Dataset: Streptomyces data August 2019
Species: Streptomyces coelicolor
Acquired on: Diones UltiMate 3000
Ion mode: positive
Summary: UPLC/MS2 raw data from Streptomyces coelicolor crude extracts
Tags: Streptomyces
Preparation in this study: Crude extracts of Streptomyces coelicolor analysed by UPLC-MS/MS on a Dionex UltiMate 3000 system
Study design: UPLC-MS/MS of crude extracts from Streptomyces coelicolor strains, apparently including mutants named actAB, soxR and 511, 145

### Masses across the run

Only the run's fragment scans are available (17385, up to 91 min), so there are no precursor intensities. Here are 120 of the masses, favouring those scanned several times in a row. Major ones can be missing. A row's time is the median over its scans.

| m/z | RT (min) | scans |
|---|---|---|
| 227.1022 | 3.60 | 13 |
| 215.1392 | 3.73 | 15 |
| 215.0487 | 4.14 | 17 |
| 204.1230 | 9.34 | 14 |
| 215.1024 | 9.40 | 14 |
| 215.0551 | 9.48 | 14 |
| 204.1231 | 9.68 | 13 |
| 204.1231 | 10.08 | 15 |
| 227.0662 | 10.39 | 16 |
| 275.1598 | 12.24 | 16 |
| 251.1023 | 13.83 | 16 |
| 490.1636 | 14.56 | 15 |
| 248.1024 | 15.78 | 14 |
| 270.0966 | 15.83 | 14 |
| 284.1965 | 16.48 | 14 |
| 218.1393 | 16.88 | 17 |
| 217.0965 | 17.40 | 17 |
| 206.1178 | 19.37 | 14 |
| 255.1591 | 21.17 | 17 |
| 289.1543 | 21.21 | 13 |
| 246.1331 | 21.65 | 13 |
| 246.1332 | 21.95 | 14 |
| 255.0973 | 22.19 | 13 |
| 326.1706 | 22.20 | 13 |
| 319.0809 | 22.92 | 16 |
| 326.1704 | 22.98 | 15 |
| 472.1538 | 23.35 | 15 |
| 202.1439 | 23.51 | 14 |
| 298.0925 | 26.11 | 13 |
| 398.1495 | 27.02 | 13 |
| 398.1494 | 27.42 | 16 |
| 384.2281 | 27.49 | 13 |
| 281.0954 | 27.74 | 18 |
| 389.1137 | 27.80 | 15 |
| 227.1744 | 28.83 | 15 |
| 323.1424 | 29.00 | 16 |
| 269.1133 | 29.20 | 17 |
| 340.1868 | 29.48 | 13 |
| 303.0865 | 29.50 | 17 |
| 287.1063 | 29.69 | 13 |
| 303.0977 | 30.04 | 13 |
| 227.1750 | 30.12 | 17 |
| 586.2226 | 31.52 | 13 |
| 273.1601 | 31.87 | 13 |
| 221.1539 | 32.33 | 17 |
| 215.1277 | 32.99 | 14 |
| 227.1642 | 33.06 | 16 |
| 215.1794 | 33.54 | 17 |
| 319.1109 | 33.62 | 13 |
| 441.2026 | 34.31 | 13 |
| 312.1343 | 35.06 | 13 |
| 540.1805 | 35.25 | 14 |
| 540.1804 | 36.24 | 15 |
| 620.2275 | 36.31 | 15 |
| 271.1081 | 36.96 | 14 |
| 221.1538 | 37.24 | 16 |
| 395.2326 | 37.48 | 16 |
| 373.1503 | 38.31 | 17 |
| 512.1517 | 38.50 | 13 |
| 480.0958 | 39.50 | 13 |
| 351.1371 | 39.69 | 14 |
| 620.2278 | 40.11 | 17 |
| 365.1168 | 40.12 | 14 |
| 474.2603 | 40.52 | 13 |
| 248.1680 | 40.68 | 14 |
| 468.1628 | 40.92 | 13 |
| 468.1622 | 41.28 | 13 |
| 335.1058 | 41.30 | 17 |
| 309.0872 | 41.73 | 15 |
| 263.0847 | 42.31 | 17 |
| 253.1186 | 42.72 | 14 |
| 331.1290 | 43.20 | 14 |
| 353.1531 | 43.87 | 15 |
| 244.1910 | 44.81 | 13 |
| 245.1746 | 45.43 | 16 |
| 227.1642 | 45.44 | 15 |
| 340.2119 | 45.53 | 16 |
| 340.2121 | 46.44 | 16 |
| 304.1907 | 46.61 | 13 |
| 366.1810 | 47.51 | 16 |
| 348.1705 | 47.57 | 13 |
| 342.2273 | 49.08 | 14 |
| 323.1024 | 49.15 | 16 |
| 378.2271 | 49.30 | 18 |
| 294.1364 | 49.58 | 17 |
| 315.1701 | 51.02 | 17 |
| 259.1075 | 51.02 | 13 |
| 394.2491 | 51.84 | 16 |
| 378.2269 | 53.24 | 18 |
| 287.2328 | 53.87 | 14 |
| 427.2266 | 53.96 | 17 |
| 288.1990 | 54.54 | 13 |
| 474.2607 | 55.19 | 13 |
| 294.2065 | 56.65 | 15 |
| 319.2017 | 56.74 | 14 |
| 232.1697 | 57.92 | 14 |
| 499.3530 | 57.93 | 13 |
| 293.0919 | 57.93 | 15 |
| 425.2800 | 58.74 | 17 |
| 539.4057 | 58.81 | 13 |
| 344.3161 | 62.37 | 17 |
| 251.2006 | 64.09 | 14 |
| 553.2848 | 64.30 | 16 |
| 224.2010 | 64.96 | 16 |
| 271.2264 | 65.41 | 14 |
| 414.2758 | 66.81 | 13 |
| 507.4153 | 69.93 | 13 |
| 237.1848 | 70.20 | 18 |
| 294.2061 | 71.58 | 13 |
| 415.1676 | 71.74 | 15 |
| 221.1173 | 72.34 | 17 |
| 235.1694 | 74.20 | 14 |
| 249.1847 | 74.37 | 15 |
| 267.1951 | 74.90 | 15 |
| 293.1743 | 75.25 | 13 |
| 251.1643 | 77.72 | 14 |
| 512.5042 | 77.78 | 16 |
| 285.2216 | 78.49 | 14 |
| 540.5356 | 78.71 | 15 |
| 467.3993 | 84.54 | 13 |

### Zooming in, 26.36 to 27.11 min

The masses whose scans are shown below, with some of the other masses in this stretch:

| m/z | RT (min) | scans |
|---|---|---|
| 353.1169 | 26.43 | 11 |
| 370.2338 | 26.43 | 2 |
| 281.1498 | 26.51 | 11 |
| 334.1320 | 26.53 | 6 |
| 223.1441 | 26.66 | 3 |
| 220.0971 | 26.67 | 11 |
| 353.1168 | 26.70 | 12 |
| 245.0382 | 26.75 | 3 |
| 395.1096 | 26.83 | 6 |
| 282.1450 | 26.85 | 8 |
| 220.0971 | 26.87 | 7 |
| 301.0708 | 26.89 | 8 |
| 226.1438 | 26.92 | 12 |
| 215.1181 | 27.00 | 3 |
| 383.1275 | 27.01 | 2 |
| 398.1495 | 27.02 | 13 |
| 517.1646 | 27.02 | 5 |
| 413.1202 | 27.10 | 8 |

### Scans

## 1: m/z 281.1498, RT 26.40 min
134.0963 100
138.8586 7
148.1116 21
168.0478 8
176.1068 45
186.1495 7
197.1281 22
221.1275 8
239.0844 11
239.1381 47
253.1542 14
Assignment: Likely formula C14H20N2O4 ([M+H]+, ion C14H21N2O4+). Class: Carboxylic acids and derivatives.
Structure candidates for C14H20N2O4 [M+H]+, most likely first:
CC(=O)NC(CCCCn1c(C)ccc1C=O)C(=O)O (in silico), p=0.14
CC(=O)NC1C=CC(CCC(NC(C)=O)C(=O)O)C=C1, p=0.09
CC(=O)NC(CCCCn1cccc1C(C)=O)C(=O)O (in silico), p=0.04
not listed, p=0.73

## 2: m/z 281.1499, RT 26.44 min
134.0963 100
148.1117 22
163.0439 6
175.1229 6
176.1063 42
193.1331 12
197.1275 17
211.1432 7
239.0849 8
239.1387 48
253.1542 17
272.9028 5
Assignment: Likely formula C14H20N2O4 ([M+H]+, ion C14H21N2O4+). Class: Carboxylic acids and derivatives.
Structure candidates for C14H20N2O4 [M+H]+, most likely first:
CC(=O)NC(CCCCn1c(C)ccc1C=O)C(=O)O (in silico), p=0.14
CC(=O)NC1C=CC(CCC(NC(C)=O)C(=O)O)C=C1, p=0.09
CC(=O)NC(CCCCn1cccc1C(C)=O)C(=O)O (in silico), p=0.04
not listed, p=0.73

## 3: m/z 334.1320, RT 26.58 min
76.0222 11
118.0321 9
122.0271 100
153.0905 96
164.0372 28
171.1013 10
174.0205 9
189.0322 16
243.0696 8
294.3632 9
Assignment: Fragment formulas: 164.0372 C5H10NO3S+, 153.0905 C9H13O2+, 122.0271 C3H8NO2S+. Likely formula C14H23NO6S ([M+H]+, ion C14H24NO6S+).

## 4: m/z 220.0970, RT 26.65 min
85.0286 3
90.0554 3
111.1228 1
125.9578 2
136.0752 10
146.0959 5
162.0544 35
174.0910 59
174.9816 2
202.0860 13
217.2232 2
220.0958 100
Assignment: The ion is C12H14NO3+.

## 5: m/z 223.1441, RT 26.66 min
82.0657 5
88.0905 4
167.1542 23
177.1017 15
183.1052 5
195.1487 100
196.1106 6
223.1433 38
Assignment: The ion is C12H19N2O2+.

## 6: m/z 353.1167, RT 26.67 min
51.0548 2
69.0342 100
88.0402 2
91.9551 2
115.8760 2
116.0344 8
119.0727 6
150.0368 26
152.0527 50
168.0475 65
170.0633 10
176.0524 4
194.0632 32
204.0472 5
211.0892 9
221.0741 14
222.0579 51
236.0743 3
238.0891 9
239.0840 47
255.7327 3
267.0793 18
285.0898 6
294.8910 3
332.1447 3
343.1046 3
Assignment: Assigned ions: 168.0475 C8H10NOS+, 69.0342 C4H5O+. Likely formula C16H20N2O5S ([M+H]+, ion C16H21N2O5S+).

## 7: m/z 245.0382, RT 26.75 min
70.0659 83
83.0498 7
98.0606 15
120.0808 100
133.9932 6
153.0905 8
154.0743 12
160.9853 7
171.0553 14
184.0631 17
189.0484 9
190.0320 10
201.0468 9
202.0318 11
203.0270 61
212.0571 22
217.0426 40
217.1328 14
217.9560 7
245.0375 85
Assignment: Likely formula C12H8N2O2S ([M+H]+, ion C12H9N2O2S+).

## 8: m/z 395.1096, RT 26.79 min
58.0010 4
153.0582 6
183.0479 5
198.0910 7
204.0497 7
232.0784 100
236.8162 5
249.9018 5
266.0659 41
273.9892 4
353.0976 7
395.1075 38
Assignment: Likely formula C18H22N2O4S2 ([M+H]+, ion C18H23N2O4S2+).

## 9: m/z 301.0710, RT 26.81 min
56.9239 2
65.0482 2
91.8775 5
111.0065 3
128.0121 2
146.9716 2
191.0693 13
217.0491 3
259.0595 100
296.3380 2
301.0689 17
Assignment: The ion is C16H13O6+. This scan alone may not settle the call.

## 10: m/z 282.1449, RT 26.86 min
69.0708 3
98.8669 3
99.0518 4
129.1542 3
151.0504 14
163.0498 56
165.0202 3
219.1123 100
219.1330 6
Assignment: Likely formula C13H19N3O4 ([M+H]+, ion C13H20N3O4+). Class: Carboxylic acids and derivatives.

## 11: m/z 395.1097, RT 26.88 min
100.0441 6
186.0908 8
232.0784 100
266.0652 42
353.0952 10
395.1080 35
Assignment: Likely formula C18H22N2O4S2 ([M+H]+, ion C18H23N2O4S2+).

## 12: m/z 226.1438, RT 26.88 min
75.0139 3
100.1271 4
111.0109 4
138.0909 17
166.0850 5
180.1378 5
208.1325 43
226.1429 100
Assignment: Likely formula C12H19NO3 ([M+H]+, ion C12H20NO3+).

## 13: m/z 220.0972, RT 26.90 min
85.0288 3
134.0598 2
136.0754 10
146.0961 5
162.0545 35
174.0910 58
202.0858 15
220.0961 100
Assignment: The ion is C12H14NO3+.

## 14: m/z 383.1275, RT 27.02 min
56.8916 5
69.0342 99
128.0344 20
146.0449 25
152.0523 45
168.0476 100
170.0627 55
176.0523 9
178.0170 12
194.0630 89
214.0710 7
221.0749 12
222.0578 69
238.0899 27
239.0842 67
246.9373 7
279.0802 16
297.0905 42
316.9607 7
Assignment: Likely formula C17H22N2O6S ([M+H]+, ion C17H23N2O6S+). Class: Carboxylic acids and derivatives.

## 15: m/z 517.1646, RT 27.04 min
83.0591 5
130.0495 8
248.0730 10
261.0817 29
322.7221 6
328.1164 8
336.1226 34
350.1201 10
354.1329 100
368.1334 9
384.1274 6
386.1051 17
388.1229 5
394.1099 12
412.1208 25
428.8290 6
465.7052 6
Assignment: Likely formula C25H28N2O8S ([M+H]+, ion C25H29N2O8S+).

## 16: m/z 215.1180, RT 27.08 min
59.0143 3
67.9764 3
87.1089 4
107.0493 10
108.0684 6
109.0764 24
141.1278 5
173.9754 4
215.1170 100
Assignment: Likely formula C13H14N2O ([M+H]+, ion C13H15N2O+).

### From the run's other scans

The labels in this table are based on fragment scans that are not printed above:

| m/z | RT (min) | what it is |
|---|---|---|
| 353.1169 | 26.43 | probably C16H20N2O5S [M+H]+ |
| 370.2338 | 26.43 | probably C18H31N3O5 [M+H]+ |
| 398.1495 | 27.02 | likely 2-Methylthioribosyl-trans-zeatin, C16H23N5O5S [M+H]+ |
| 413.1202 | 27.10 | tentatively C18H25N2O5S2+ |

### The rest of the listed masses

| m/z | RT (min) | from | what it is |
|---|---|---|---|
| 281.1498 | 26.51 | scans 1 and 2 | probably C14H20N2O4 [M+H]+ |
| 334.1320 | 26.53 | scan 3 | probably C14H23NO6S [M+H]+ |
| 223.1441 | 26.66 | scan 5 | C12H19N2O2+ |
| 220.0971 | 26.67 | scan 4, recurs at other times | C12H14NO3+ (perhaps background, or a peak's tail) |
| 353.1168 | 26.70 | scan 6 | probably C16H20N2O5S [M+H]+ |
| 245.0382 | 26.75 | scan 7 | probably C12H8N2O2S [M+H]+ |
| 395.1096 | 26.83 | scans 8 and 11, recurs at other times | probably C18H22N2O4S2 [M+H]+ (perhaps background, or a peak's tail) |
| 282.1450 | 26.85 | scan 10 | probably C13H19N3O4 [M+H]+ |
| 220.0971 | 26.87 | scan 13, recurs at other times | C12H14NO3+ (perhaps background, or a peak's tail) |
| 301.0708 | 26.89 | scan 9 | probably C16H13O6+ |
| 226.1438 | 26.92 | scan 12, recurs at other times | probably C12H19NO3 [M+H]+ (perhaps background, or a peak's tail) |
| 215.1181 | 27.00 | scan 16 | probably C13H14N2O [M+H]+ |
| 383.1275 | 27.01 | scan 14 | probably C17H22N2O6S [M+H]+ |
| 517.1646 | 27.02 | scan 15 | probably C25H28N2O8S [M+H]+ |